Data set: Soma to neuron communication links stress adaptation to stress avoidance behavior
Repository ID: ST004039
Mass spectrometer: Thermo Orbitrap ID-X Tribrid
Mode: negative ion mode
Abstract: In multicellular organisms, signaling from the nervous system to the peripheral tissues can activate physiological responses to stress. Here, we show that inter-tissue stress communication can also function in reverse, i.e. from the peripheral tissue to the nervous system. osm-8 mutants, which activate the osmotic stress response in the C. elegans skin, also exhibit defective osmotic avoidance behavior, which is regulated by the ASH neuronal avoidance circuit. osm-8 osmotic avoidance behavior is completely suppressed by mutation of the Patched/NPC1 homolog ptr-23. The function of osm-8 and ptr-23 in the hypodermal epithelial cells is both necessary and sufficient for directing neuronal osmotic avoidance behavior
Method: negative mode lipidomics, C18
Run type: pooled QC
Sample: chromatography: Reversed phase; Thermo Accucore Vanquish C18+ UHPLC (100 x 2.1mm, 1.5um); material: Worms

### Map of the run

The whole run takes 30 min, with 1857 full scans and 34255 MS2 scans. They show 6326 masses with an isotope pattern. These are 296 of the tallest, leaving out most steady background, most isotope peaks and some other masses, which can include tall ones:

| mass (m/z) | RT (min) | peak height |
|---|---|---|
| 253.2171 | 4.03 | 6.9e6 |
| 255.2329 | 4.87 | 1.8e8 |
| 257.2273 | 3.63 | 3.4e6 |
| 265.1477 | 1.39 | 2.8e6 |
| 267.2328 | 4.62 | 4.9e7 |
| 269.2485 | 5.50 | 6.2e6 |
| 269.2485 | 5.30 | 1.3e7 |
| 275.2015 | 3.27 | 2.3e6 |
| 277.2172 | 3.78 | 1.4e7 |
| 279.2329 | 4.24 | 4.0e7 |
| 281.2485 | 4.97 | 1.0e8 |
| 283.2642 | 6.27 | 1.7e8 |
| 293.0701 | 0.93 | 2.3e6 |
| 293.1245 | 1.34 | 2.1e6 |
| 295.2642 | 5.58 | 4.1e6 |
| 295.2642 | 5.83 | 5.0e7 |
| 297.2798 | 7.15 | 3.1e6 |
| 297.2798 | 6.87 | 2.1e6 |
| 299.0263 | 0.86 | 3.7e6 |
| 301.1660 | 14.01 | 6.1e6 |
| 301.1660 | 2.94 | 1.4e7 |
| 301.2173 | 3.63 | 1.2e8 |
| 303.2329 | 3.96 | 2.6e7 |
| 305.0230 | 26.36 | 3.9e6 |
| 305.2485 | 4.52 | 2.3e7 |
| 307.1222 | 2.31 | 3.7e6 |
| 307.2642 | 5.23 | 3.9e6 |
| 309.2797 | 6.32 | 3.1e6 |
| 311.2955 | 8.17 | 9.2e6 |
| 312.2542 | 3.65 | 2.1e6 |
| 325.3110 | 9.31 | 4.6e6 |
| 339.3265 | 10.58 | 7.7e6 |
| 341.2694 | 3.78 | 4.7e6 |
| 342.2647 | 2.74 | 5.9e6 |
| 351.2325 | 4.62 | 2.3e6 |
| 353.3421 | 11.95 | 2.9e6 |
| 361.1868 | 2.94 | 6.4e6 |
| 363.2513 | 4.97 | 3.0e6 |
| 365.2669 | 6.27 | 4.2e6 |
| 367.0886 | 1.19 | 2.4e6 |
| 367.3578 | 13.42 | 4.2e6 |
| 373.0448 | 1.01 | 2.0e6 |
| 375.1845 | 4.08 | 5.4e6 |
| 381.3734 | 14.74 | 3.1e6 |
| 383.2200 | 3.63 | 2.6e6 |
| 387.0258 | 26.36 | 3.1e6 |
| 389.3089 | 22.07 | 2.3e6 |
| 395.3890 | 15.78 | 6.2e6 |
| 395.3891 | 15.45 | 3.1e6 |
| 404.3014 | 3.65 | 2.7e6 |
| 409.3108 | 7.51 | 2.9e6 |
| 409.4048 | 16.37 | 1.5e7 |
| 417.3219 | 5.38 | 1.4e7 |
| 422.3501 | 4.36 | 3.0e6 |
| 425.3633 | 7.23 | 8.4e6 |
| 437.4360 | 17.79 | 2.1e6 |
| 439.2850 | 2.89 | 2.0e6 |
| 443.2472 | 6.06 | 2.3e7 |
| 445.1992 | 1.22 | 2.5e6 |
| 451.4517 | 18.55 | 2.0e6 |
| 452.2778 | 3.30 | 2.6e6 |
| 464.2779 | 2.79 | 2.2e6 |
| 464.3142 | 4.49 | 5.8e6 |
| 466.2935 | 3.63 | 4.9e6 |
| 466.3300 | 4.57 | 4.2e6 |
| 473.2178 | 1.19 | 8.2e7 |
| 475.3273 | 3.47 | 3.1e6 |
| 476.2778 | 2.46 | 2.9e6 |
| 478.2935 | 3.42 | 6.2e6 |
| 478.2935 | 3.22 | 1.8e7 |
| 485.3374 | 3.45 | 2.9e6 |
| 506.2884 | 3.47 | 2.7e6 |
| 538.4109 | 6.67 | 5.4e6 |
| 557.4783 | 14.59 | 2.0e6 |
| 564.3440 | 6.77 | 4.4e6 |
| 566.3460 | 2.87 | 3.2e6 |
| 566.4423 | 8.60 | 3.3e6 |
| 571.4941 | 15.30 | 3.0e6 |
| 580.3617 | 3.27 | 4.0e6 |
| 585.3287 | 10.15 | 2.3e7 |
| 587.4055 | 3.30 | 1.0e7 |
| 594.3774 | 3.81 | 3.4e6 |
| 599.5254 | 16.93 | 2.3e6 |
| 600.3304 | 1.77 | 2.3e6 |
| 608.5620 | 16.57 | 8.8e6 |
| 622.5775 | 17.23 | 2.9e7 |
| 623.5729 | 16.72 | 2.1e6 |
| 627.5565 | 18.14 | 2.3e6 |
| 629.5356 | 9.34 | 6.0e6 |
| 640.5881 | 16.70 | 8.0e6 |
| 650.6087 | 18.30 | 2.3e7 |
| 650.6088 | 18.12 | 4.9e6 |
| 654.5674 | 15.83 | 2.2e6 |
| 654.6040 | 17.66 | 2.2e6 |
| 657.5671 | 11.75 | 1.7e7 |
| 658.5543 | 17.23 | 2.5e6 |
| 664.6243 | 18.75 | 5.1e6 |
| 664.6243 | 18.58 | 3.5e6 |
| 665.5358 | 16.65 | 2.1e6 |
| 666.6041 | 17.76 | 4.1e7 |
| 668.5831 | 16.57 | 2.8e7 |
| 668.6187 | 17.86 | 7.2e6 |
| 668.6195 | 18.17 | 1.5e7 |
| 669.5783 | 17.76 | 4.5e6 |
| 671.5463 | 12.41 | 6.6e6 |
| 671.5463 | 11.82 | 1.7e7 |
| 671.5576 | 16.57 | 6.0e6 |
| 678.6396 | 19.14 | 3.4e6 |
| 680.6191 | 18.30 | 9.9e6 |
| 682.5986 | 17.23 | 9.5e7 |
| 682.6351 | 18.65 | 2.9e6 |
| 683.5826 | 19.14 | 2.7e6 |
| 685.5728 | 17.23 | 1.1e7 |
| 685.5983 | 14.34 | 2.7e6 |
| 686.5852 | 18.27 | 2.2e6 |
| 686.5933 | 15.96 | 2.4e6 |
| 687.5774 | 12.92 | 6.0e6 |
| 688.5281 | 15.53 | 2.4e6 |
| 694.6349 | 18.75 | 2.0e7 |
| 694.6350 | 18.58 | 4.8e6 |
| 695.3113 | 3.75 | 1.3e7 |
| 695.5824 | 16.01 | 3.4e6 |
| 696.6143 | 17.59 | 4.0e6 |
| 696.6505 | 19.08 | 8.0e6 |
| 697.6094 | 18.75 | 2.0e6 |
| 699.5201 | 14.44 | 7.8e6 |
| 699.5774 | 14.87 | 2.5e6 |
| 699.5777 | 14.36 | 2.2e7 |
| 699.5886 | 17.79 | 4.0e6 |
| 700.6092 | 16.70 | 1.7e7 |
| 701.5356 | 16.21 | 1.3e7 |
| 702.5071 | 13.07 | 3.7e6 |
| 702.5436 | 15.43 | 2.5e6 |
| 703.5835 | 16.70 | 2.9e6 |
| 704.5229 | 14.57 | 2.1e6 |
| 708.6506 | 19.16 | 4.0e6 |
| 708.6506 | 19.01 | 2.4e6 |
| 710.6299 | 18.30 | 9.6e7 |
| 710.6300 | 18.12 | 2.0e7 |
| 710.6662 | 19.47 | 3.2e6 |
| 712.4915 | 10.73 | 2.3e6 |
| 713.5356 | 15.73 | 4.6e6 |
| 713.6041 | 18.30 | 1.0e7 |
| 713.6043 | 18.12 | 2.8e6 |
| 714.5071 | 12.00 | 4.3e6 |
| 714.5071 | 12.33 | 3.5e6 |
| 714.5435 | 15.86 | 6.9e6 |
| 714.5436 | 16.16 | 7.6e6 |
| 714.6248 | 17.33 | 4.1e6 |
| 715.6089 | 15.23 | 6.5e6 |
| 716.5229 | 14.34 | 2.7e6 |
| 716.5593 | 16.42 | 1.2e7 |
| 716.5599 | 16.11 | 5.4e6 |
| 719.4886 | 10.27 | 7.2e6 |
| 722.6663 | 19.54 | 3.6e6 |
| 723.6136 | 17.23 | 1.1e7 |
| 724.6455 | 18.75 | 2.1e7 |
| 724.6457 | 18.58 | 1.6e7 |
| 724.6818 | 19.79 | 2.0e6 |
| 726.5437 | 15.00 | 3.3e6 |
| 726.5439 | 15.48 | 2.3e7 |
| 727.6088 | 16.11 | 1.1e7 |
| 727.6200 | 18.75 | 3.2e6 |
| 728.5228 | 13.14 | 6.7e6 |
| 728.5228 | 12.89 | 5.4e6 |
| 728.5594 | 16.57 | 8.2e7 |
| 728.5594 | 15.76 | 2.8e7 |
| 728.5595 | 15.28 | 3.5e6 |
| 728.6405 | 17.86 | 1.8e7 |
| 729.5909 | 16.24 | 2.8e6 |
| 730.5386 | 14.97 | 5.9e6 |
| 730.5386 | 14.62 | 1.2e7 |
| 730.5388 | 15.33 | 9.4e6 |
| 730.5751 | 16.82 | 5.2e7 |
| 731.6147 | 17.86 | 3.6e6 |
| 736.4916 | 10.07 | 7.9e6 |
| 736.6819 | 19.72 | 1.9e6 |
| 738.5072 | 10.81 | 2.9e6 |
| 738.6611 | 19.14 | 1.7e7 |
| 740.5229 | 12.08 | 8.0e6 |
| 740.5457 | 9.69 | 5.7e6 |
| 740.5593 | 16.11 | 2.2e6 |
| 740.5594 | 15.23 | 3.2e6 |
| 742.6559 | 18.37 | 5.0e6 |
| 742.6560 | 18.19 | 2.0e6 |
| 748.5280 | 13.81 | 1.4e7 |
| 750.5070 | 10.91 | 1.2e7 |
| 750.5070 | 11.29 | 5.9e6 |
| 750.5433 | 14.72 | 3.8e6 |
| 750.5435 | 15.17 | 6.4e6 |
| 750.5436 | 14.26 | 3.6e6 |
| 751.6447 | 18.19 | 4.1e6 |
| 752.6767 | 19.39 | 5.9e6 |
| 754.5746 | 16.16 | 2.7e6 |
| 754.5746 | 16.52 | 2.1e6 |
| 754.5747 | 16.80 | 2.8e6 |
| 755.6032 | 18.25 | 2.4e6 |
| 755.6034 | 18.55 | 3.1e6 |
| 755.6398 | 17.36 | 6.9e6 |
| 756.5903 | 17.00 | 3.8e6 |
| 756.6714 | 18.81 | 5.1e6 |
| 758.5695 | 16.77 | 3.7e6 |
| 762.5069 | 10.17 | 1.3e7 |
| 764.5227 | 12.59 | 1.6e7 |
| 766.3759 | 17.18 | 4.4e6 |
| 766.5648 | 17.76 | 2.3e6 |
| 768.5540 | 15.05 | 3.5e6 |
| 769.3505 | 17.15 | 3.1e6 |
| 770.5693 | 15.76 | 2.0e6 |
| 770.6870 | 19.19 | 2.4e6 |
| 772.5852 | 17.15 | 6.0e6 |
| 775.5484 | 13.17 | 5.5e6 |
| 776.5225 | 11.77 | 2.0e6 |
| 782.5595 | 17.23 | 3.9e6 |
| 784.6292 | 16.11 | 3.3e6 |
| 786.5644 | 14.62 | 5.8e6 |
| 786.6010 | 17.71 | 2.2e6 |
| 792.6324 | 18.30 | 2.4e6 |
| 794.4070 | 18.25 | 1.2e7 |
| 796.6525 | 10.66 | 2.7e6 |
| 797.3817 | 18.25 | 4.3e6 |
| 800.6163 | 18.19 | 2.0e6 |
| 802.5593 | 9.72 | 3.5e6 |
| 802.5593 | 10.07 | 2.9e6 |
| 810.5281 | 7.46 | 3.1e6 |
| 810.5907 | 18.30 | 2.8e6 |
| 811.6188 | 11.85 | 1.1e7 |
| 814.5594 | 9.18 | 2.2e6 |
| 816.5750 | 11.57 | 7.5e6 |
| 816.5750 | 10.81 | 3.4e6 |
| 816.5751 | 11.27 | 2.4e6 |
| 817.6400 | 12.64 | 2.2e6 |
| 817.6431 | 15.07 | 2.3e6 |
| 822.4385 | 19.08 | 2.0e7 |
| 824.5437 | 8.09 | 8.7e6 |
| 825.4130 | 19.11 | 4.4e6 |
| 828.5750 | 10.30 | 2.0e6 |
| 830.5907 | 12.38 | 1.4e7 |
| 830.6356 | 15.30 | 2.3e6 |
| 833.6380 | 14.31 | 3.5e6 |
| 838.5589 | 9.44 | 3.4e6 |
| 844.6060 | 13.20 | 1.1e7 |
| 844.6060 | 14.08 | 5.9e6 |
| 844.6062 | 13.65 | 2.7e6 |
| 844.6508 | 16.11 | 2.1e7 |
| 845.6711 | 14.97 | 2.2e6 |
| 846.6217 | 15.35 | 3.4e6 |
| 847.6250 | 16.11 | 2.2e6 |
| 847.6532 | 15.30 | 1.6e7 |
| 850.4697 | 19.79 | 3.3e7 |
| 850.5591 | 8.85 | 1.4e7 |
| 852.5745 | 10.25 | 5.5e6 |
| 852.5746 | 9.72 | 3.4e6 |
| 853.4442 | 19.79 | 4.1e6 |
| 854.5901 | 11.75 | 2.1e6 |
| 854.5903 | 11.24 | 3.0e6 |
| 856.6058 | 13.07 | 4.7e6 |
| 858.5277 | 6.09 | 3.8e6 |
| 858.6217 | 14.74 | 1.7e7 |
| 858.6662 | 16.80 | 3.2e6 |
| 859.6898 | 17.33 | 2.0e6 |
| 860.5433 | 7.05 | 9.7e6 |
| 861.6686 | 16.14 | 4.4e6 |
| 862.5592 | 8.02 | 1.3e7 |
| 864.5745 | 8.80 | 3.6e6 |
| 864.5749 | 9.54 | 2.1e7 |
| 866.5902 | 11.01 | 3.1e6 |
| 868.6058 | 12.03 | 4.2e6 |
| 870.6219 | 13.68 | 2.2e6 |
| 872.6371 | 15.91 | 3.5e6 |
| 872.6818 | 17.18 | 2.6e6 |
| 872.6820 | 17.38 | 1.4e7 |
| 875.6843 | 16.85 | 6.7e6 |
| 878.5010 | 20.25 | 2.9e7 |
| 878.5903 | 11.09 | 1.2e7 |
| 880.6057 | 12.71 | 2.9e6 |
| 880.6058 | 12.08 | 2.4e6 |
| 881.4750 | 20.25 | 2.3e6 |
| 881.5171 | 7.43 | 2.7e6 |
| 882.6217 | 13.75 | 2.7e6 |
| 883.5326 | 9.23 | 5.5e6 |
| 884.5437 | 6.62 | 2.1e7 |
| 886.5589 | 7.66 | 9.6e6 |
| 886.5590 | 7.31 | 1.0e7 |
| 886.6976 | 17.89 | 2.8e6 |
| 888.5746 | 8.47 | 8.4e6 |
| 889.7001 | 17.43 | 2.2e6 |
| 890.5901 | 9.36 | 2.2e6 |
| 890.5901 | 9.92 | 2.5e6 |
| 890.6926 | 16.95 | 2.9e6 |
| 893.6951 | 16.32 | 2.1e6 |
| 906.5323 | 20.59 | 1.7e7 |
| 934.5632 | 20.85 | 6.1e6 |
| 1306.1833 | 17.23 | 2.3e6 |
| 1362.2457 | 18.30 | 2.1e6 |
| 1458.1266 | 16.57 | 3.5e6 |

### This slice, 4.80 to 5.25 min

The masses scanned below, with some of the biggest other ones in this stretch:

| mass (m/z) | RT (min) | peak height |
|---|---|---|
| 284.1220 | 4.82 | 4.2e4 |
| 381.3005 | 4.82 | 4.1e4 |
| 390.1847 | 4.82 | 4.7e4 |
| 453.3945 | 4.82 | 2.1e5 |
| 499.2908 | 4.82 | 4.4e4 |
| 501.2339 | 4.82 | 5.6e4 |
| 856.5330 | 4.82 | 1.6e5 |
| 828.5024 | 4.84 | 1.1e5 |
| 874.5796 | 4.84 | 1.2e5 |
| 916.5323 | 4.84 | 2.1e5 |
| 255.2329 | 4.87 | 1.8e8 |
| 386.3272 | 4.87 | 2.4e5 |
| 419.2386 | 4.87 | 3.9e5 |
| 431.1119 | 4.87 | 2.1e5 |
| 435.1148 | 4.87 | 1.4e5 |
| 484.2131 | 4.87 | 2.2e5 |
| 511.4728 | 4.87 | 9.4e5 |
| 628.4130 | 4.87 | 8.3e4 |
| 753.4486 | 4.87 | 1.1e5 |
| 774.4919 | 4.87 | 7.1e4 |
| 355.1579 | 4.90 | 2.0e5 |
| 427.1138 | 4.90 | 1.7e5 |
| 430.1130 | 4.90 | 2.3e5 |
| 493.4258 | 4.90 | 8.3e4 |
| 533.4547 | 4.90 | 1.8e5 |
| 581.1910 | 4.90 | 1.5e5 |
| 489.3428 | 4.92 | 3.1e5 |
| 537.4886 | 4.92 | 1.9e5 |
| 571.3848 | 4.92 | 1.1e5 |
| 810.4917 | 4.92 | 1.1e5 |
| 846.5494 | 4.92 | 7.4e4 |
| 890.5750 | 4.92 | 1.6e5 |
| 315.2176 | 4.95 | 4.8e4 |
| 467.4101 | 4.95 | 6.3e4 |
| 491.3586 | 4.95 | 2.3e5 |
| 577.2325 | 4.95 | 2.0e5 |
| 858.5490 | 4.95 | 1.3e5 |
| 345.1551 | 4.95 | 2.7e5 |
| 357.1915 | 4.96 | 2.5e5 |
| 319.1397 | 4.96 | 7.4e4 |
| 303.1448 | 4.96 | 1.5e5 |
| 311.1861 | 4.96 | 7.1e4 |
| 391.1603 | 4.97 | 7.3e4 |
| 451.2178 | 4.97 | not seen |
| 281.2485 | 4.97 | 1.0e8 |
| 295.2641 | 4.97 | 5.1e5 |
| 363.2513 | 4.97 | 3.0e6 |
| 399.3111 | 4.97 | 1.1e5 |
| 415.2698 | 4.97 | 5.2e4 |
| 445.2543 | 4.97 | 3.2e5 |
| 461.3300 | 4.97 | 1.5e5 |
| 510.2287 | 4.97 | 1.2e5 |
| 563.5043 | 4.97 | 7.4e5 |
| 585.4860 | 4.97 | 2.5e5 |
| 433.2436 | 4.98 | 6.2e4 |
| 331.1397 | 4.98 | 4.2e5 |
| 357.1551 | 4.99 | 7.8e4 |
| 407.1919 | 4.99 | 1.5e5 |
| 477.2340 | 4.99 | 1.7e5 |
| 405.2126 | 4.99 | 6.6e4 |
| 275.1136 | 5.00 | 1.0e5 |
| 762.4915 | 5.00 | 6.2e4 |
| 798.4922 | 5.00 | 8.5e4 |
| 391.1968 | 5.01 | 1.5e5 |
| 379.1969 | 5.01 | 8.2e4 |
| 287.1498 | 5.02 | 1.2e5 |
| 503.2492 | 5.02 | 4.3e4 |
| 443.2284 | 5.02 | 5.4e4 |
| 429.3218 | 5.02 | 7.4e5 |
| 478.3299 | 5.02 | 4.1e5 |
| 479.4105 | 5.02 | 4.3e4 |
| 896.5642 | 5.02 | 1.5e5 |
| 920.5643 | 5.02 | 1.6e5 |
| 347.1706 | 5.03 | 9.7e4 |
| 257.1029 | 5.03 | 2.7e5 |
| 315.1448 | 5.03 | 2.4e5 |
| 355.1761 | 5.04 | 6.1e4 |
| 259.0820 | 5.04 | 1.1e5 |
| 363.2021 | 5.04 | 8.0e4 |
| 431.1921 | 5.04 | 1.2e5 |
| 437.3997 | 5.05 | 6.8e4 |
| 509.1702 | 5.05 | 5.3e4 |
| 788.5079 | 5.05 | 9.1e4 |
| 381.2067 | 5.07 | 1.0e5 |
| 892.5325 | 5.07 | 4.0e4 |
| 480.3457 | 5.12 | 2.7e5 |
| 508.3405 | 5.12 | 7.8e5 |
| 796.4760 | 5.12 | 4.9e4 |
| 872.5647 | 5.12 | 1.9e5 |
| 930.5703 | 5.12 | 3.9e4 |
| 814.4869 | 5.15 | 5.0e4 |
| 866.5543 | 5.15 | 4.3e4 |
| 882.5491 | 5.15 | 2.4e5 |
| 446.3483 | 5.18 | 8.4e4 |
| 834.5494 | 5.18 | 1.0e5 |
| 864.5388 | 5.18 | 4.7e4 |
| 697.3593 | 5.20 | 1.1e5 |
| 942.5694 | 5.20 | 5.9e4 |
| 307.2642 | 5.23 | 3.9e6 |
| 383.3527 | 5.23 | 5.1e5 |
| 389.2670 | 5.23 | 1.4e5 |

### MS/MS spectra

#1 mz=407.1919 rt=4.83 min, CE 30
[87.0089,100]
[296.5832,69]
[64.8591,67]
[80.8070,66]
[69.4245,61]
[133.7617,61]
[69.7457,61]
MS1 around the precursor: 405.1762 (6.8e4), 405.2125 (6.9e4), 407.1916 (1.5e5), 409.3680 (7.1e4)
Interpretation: Tentative composition C18H31O10-. This scan alone may not settle the call. Some main peaks are unassigned, so the spectrum may be mixed.

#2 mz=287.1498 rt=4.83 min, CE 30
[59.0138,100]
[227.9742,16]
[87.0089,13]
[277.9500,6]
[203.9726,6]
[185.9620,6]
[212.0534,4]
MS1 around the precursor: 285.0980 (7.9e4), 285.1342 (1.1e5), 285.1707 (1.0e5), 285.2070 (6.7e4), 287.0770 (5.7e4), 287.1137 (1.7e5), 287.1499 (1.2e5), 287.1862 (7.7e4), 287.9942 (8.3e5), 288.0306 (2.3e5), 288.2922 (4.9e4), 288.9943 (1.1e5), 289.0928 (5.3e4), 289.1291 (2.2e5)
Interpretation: Tentative composition C14H23O6-. (p = 0.57) The spectrum may be mixed.
Annotated peaks: 59.0138: C2H3O2-; 87.0089: C3H3O3-

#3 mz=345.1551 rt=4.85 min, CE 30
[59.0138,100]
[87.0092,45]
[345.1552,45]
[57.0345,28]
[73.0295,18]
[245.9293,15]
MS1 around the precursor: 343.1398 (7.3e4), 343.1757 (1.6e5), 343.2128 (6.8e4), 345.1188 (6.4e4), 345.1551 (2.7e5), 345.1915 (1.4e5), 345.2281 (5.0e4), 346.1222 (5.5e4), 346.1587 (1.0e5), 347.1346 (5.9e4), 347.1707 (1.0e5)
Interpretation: Ion formula C16H25O8-; adduct and structure open. (p = 0.94).
Annotated peaks: 57.0345: C3H5O-; 59.0138: C2H3O2-; 73.0295: C3H5O2-; 87.0092: C3H3O3-; 345.1552: precursor

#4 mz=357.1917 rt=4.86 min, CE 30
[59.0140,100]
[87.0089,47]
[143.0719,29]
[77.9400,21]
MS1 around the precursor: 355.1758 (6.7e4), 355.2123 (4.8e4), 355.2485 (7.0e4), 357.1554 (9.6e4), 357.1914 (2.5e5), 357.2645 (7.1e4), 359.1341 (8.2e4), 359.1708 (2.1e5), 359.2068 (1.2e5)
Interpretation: Ion formula C18H29O7-; adduct and structure open. (p = 0.94).
Annotated peaks: 59.0140: C2H3O2-; 87.0089: C3H3O3-; 143.0719: C7H11O3-

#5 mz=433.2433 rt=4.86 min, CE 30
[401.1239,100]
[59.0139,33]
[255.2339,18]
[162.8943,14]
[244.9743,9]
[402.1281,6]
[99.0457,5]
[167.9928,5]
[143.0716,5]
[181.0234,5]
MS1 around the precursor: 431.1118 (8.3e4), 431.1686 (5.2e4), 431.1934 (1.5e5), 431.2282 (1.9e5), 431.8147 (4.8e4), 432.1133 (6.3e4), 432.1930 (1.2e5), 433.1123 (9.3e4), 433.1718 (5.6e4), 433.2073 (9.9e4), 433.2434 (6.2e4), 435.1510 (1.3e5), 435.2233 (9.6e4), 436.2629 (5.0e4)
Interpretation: Tentative composition C21H37O9-. This scan alone may not settle the call. Some main peaks are unassigned, so the spectrum may be mixed. The spectrum may be mixed.

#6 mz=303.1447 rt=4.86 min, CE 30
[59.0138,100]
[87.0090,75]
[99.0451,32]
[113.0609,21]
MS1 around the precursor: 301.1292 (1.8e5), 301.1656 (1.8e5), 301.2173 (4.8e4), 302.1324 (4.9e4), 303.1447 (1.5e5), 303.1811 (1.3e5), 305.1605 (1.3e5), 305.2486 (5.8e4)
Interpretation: Ion formula C14H23O7-; adduct and structure open. (p = 0.98).
Annotated peaks: 59.0138: C2H3O2-; 87.0090: C3H3O3-; 99.0451: C5H7O2-; 113.0609: C6H9O2-

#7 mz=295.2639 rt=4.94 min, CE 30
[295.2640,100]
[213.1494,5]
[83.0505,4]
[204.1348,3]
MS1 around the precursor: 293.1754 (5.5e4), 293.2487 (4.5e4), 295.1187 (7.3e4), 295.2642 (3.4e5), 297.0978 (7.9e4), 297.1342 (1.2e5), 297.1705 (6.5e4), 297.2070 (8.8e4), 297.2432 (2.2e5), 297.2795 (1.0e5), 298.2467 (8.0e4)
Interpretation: Tentative composition C19H35O2-. This scan alone may not settle the call.

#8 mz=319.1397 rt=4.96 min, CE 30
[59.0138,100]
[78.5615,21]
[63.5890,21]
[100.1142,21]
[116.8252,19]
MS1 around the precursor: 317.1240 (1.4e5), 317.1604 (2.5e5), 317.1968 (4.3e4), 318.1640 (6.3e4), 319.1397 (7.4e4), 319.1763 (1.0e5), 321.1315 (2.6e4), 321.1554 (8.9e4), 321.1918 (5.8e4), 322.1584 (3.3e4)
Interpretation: Tentative composition C14H23O8-. This scan alone may not settle the call. (p = 0.83) The spectrum may be mixed.
Annotated peaks: 59.0138: C2H3O2-

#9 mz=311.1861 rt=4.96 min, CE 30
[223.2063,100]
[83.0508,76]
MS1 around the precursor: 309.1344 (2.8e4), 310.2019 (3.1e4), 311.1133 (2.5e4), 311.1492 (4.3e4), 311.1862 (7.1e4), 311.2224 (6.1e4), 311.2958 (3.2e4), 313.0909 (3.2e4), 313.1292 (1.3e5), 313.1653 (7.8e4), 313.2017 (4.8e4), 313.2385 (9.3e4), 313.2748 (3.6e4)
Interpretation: Ion formula C17H27O5-; adduct and structure open. This scan alone may not settle the call. (p = 0.91) The spectrum may be mixed.
Annotated peaks: 83.0508: C5H7O-; 223.2063: C15H27O- (C2O4 lost)

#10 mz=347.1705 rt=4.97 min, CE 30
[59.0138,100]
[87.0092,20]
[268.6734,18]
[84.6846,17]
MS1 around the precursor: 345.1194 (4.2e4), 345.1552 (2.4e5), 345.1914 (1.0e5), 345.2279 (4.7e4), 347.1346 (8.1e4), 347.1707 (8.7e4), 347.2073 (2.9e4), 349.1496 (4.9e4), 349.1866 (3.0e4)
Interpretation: Ion formula C16H27O8-; adduct and structure open. (p = 0.98) The spectrum may be mixed.
Annotated peaks: 59.0138: C2H3O2-; 87.0092: C3H3O3-

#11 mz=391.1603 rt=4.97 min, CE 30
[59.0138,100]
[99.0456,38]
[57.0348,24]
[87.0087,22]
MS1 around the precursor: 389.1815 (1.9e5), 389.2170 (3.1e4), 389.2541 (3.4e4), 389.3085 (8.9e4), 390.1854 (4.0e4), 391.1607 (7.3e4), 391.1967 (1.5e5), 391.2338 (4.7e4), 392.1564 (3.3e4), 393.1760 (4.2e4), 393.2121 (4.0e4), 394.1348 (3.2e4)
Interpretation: Ion formula C17H27O10-; adduct and structure open. (p = 0.93).
Annotated peaks: 57.0348: C3H5O-; 59.0138: C2H3O2-; 87.0087: C3H3O3-; 99.0456: C5H7O2-

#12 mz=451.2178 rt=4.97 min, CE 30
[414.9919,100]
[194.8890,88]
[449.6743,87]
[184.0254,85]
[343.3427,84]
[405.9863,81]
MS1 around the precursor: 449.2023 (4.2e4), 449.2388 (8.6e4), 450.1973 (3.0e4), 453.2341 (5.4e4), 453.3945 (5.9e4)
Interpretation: Tentative composition C20H35O11-. This ion alone may not settle the call. Some main peaks are unassigned, so the spectrum may be mixed.

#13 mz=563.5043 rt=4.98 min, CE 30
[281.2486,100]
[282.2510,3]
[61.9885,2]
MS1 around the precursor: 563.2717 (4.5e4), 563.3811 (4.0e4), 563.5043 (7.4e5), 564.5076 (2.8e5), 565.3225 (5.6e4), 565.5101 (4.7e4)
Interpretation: Ion formula C36H67O4-; adduct and structure open. (p = 0.99).
Annotated peaks: 281.2486: C18H33O2-

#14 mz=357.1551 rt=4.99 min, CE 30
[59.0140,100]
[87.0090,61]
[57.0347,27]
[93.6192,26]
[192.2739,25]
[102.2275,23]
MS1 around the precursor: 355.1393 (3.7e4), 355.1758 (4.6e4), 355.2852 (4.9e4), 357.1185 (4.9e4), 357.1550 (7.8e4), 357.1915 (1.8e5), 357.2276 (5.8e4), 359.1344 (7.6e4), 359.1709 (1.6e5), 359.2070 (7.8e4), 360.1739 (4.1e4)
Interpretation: Tentative composition C17H25O8-. (p = 0.62) The spectrum may be mixed.
Annotated peaks: 57.0347: C3H5O-; 59.0140: C2H3O2-; 87.0090: C3H3O3-

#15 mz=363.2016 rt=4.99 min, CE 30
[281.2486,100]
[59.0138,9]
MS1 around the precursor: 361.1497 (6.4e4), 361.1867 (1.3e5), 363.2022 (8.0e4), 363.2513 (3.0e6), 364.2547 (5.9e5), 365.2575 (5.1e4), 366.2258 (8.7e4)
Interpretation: Tentative composition C17H31O8-. This scan alone may not settle the call. Some main peaks are unassigned, so the spectrum may be mixed. The spectrum may be mixed.

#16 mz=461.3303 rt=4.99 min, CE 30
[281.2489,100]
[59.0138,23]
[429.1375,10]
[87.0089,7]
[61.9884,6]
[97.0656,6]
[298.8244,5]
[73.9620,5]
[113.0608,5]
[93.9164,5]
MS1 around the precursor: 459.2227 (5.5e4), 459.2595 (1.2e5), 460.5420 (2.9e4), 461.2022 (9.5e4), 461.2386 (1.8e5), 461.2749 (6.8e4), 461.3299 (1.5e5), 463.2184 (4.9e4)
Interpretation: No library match. Candidate ion formulas, none certain: C25H49O5S-, score 0.41. The spectrum may be mixed.

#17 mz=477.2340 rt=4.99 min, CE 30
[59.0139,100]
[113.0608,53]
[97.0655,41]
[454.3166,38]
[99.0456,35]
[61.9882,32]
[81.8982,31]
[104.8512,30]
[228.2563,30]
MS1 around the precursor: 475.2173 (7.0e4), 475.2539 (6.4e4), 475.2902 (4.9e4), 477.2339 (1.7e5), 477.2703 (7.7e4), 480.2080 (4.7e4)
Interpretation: Ion formula C22H37O11-; adduct and structure open. This scan alone may not settle the call. (p = 0.94).
Annotated peaks: 59.0139: C2H3O2-; 97.0655: C6H9O-; 99.0456: C5H7O2-; 113.0608: C6H9O2-

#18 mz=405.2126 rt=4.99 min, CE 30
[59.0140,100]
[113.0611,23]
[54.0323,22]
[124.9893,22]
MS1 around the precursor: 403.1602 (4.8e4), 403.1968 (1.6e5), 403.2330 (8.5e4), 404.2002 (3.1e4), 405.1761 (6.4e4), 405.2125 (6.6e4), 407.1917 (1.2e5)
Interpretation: Tentative composition C19H33O9-. (p = 0.84).
Annotated peaks: 59.0140: C2H3O2-; 113.0611: C6H9O2-

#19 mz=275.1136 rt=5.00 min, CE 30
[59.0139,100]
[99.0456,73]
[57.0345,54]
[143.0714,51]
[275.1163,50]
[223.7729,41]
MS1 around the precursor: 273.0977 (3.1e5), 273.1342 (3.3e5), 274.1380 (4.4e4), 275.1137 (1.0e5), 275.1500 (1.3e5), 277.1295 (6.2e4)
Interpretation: Tentative composition C12H19O7-. (p = 0.87) The spectrum may be mixed.
Annotated peaks: 57.0345: C3H5O-; 59.0139: C2H3O2-; 99.0456: C5H7O2-; 143.0714: C7H11O3-; 275.1163: precursor

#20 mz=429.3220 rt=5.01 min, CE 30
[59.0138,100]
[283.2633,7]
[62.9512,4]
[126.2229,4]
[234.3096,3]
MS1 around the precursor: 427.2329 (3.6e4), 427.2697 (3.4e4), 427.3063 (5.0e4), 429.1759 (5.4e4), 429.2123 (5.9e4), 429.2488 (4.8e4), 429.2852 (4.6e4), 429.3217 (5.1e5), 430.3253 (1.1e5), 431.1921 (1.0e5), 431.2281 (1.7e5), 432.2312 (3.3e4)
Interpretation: Tentative composition C24H45O6-. (p = 0.88).
Annotated peaks: 59.0138: C2H3O2-; 283.2633: C18H35O2-

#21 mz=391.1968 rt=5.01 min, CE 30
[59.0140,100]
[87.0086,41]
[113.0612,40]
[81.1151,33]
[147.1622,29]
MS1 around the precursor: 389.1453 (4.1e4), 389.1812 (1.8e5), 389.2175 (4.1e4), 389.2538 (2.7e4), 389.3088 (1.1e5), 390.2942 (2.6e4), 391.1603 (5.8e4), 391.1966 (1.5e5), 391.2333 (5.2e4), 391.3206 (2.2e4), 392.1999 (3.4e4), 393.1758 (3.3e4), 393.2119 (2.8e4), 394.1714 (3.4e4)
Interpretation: Tentative composition C18H31O9-. (p = 0.89).
Annotated peaks: 59.0140: C2H3O2-; 87.0086: C3H3O3-; 113.0612: C6H9O2-

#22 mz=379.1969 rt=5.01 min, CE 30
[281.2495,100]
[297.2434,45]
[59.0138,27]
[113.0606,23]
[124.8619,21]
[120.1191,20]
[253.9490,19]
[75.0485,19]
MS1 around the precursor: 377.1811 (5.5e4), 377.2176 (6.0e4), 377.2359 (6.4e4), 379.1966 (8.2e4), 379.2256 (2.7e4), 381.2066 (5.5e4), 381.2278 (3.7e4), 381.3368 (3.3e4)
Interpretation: Tentative composition C17H31O9-. This scan alone may not settle the call. Some main peaks are unassigned, so the spectrum may be mixed.

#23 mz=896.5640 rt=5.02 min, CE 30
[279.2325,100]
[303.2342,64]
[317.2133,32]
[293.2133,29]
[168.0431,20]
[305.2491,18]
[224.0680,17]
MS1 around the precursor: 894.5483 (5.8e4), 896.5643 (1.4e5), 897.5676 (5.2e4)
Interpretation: Tentative composition C48H83NO12P-. This scan alone may not settle the call. (p = 0.70).
Annotated peaks: 168.0431: C4H11NO4P-; 224.0680: C11H12O5-•; 279.2325: C18H31O2-; 305.2491: C20H33O2-

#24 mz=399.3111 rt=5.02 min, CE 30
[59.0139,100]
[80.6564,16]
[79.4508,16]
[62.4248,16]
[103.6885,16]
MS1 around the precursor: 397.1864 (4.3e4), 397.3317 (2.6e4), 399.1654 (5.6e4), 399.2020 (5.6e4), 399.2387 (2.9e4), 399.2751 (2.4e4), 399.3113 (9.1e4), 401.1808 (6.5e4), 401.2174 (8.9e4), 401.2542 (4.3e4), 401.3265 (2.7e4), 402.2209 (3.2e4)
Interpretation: Tentative composition C23H43O5-. This scan alone may not settle the call. (p = 0.81) The spectrum may be mixed.
Annotated peaks: 59.0139: C2H3O2-

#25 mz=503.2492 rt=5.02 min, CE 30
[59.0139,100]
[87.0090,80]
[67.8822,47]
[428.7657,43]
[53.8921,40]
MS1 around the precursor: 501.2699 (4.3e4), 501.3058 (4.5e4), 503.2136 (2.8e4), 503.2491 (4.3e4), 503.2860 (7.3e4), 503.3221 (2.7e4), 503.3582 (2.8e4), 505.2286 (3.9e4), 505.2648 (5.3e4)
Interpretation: Tentative composition C24H39O11-. This ion alone may not settle the call. (p = 0.72) The spectrum may be mixed.
Annotated peaks: 59.0139: C2H3O2-; 87.0090: C3H3O3-

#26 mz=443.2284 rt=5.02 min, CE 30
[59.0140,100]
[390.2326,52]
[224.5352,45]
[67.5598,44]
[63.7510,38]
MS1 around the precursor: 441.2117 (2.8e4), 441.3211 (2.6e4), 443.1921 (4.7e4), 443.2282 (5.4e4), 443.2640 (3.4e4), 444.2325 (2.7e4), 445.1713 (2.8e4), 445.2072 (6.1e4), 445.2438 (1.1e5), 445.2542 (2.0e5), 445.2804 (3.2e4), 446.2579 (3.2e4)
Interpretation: Tentative composition C22H35O9-. This ion alone may not settle the call. Some main peaks are unassigned, so the spectrum may be mixed. The spectrum may be mixed.

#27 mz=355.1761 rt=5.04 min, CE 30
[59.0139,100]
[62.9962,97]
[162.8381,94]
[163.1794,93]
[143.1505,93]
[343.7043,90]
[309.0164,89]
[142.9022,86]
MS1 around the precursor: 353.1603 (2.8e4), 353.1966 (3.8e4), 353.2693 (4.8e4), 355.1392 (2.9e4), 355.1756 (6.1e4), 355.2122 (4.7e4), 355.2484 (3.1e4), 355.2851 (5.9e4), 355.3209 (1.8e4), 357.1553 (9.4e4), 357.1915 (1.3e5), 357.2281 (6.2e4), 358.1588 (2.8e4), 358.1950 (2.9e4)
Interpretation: Tentative composition C18H27O7-. This scan alone may not settle the call. Some main peaks are unassigned, so the spectrum may be mixed. The spectrum may be mixed.

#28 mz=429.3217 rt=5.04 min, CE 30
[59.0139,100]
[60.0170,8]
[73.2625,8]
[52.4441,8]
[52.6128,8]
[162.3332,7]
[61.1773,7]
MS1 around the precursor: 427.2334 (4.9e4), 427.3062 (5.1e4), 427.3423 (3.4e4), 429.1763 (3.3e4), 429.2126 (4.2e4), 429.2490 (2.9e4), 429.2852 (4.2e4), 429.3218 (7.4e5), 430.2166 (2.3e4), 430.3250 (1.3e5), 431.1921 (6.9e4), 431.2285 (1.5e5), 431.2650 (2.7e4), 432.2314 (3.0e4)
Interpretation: Tentative composition C24H45O6-. (p = 0.66).
Annotated peaks: 59.0139: C2H3O2-

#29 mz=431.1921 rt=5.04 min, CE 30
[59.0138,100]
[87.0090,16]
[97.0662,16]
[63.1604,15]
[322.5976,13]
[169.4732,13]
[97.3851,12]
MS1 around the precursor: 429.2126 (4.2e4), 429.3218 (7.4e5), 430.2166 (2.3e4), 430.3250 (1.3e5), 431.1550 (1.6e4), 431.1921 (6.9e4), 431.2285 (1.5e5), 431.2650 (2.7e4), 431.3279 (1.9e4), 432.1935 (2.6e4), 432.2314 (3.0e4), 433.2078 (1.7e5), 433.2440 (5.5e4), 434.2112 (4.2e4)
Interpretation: Tentative composition C20H31O10-. (p = 0.83) The spectrum may be mixed.
Annotated peaks: 59.0138: C2H3O2-; 87.0090: C3H3O3-; 97.0662: C6H9O-

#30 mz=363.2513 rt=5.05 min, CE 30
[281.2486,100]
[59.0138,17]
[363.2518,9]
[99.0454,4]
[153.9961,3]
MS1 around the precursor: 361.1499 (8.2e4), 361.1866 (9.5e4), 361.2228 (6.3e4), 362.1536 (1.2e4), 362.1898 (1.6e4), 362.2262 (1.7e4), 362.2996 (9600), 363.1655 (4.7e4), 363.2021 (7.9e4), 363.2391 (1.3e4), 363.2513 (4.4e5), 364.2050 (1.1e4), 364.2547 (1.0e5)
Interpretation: Ion formula C20H36NaO4-; adduct and structure open. This ion alone may not settle the call. (p = 0.95).
Annotated peaks: 59.0138: C2H3O2-; 281.2486: C18H33O2- (C2H3NaO2 lost); 363.2518: precursor

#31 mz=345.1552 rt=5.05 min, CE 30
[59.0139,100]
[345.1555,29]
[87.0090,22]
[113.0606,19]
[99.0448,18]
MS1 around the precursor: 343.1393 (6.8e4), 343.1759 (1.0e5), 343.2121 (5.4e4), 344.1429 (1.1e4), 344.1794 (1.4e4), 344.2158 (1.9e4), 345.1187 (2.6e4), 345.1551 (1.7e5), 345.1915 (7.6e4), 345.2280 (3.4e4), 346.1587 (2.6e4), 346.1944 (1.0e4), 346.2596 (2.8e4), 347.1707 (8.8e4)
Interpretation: Ion formula C16H25O8-; adduct and structure open. (p = 0.97).
Annotated peaks: 59.0139: C2H3O2-; 87.0090: C3H3O3-; 99.0448: C5H7O2-; 113.0606: C6H9O2-; 345.1555: precursor

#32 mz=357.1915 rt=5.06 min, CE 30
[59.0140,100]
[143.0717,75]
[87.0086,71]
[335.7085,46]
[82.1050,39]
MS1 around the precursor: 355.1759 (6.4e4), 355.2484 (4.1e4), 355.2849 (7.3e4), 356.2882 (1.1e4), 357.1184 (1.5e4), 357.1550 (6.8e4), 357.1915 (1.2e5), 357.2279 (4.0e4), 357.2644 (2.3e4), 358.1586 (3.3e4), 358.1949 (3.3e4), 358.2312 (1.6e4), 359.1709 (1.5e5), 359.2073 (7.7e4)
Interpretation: Ion formula C18H29O7-; adduct and structure open. (p = 0.94).
Annotated peaks: 59.0140: C2H3O2-; 87.0086: C3H3O3-; 143.0717: C7H11O3-

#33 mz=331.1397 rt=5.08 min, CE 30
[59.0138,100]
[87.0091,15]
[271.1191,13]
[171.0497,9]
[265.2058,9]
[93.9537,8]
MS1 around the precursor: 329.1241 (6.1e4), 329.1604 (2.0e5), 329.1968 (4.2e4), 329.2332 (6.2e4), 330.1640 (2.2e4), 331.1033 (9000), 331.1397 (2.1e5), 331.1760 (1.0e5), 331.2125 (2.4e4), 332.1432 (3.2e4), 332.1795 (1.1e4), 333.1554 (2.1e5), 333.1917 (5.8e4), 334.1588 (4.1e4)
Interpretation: Ion formula C15H23O8-; adduct and structure open. (p = 0.99).
Annotated peaks: 59.0138: C2H3O2-; 87.0091: C3H3O3-; 271.1191: C13H19O6- (C2H4O2 lost)

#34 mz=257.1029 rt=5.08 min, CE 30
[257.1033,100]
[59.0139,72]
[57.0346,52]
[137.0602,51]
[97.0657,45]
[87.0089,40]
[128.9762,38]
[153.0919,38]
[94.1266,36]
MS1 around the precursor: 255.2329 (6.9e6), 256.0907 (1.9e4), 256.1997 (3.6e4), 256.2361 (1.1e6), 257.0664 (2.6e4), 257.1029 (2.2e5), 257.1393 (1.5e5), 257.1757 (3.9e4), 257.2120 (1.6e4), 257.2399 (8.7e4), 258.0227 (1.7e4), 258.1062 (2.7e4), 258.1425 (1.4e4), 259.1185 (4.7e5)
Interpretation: Ion formula C12H17O6-; adduct and structure open. (p = 0.99).
Annotated peaks: 57.0346: C3H5O-; 59.0139: C2H3O2-; 87.0089: C3H3O3-; 97.0657: C6H9O-; 137.0602: C8H9O2-; 153.0919: C9H13O2-; 257.1033: precursor

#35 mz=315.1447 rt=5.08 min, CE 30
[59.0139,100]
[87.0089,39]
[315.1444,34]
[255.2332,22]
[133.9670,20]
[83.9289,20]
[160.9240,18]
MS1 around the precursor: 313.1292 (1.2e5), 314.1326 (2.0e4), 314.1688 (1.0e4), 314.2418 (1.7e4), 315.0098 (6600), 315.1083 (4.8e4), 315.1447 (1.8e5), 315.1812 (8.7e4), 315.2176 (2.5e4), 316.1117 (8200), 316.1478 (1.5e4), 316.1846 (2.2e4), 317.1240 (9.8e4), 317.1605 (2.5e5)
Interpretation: Ion formula C15H23O7-; adduct and structure open. This ion alone may not settle the call. (p = 0.92).
Annotated peaks: 59.0139: C2H3O2-; 87.0089: C3H3O3-; 315.1444: precursor

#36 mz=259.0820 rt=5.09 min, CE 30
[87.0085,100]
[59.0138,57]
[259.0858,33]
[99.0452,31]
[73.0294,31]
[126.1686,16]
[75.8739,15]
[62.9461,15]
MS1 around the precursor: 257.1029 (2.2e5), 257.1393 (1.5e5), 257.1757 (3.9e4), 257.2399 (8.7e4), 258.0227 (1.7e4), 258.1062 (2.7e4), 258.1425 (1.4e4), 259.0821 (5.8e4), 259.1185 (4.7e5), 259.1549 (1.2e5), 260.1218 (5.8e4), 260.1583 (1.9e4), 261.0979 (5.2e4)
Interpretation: Ion formula C11H15O7-; adduct and structure open. (p = 0.99).
Annotated peaks: 59.0138: C2H3O2-; 73.0294: C3H5O2-; 87.0085: C3H3O3-; 99.0452: C5H7O2-

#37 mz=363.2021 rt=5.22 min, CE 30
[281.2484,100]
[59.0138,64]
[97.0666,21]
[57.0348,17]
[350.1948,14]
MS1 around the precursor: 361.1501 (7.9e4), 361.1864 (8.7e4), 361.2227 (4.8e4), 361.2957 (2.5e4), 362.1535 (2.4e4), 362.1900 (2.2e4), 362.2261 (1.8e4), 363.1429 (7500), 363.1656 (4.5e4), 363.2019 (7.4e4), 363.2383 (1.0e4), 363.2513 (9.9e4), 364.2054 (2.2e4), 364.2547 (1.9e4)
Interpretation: Ion formula C17H31O8-; adduct and structure open. This scan alone may not settle the call. (p = 0.95) The spectrum may be mixed.
Annotated peaks: 57.0348: C3H5O-; 59.0138: C2H3O2-; 97.0666: C6H9O-

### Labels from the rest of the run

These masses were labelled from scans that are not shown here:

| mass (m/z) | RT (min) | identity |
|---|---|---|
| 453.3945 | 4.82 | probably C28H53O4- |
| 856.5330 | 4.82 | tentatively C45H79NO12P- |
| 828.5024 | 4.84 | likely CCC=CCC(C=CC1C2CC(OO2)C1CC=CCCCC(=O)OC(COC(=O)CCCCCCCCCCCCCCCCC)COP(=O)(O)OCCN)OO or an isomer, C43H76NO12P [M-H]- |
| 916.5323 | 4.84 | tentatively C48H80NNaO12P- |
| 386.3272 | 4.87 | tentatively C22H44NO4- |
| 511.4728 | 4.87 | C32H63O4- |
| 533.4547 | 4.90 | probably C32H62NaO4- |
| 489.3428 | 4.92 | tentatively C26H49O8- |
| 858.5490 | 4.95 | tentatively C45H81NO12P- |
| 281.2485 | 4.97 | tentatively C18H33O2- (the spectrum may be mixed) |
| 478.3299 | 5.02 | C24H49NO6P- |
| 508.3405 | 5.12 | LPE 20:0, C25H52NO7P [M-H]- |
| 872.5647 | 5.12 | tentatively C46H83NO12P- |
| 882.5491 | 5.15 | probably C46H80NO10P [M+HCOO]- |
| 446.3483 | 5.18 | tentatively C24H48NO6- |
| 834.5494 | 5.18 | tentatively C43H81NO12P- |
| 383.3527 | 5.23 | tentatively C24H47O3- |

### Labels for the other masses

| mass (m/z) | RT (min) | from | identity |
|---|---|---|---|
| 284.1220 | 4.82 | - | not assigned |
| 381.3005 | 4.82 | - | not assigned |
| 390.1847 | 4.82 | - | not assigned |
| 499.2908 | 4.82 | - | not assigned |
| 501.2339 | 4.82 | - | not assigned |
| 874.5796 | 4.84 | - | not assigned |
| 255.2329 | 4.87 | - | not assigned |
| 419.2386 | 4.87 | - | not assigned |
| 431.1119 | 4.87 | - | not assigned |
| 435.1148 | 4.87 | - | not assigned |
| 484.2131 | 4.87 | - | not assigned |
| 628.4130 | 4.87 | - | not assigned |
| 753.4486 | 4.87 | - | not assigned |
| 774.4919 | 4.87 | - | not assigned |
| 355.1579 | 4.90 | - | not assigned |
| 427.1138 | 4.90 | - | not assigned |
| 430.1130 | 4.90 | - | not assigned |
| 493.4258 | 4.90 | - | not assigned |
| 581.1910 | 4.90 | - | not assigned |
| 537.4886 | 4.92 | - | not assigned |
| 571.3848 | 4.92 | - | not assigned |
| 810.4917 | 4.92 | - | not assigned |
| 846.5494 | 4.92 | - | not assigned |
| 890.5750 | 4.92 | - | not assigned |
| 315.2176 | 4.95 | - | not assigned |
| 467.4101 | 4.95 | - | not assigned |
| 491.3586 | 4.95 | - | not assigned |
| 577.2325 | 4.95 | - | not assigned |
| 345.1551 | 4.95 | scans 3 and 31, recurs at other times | C16H25O8- (perhaps background, or a peak's tail) |
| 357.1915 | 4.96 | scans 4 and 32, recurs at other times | C18H29O7- (perhaps background, or a peak's tail) |
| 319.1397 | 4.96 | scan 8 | tentatively C14H23O8- (the spectrum may be mixed) |
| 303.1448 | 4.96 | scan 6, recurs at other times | C14H23O7- (perhaps background, or a peak's tail) |
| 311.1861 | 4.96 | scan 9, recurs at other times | probably C17H27O5- (the spectrum may be mixed) (perhaps background, or a peak's tail) |
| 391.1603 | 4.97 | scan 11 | C17H27O10- |
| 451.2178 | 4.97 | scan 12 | tentatively C20H35O11- (the spectrum may be mixed) (not in the survey scan, so doubtful) |
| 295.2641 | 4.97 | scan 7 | tentatively C19H35O2- |
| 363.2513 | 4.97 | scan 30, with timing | probably [M-H+CH3COONa]- of the molecule that gives 281.2485 (tentatively C18H34O2) |
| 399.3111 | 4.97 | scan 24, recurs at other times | tentatively C23H43O5- (the spectrum may be mixed) (perhaps background, or a peak's tail) |
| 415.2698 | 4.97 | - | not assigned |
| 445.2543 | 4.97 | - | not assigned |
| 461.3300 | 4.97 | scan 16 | not assigned |
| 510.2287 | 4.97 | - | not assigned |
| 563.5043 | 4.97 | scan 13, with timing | probably [2M-H]- of the molecule that gives 281.2485 (tentatively C18H34O2) |
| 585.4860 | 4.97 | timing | probably [2M+Na-2H]- of the molecule that gives 281.2485 (tentatively C18H34O2) |
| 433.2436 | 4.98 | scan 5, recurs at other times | tentatively C21H37O9- (the spectrum may be mixed) (perhaps background, or a peak's tail) |
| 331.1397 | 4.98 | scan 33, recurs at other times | C15H23O8- (perhaps background, or a peak's tail) |
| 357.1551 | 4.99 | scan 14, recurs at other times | tentatively C17H25O8- (the spectrum may be mixed) (perhaps background, or a peak's tail) |
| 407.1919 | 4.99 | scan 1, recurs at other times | tentatively C18H31O10- (the spectrum may be mixed) (perhaps background, or a peak's tail) |
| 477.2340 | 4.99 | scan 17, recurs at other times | probably C22H37O11- (perhaps background, or a peak's tail) |
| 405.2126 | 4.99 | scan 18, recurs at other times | tentatively C19H33O9- (perhaps background, or a peak's tail) |
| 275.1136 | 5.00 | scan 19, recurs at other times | tentatively C12H19O7- (the spectrum may be mixed) (perhaps background, or a peak's tail) |
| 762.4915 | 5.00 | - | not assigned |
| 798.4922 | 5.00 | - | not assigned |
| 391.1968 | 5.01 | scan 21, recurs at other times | tentatively C18H31O9- (perhaps background, or a peak's tail) |
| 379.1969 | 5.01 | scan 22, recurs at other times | tentatively C17H31O9- (the spectrum may be mixed) (perhaps background, or a peak's tail) |
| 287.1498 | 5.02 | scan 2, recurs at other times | tentatively C14H23O6- (the spectrum may be mixed) (perhaps background, or a peak's tail) |
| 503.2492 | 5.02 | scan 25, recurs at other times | tentatively C24H39O11- (the spectrum may be mixed) (perhaps background, or a peak's tail) |
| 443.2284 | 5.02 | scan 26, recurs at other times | tentatively C22H35O9- (the spectrum may be mixed) (perhaps background, or a peak's tail) |
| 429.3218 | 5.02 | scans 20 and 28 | tentatively C24H45O6- |
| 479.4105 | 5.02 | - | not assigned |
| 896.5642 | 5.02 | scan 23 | tentatively C48H83NO12P- |
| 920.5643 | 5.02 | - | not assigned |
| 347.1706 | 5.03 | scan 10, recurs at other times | C16H27O8- (the spectrum may be mixed) (perhaps background, or a peak's tail) |
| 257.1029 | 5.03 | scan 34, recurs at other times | C12H17O6- (perhaps background, or a peak's tail) |
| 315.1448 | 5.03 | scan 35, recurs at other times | probably C15H23O7- (perhaps background, or a peak's tail) |
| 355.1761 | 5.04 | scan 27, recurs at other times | tentatively C18H27O7- (the spectrum may be mixed) (perhaps background, or a peak's tail) |
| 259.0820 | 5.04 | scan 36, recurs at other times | C11H15O7- (perhaps background, or a peak's tail) |
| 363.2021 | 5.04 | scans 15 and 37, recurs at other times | tentatively C17H31O8- (the spectrum may be mixed) (perhaps background, or a peak's tail) |
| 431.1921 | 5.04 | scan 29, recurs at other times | tentatively C20H31O10- (the spectrum may be mixed) (perhaps background, or a peak's tail) |
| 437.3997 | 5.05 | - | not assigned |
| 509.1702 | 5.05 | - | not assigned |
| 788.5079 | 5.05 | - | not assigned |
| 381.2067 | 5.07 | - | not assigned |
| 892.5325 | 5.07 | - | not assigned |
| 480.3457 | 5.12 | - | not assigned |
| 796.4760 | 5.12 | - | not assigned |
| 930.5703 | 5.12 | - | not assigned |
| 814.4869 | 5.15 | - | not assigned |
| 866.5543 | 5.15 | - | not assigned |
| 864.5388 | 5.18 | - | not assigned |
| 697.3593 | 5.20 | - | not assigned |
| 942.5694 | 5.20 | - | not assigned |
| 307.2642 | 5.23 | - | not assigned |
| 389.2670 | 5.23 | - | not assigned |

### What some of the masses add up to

- At 4.97 min, 4 masses probably come from one molecule, C18H34O2: 281.2485 [M-H]-, 363.2513 [M-H+CH3COONa]-, 563.5043 [2M-H]- and 585.4860 [2M+Na-2H]-.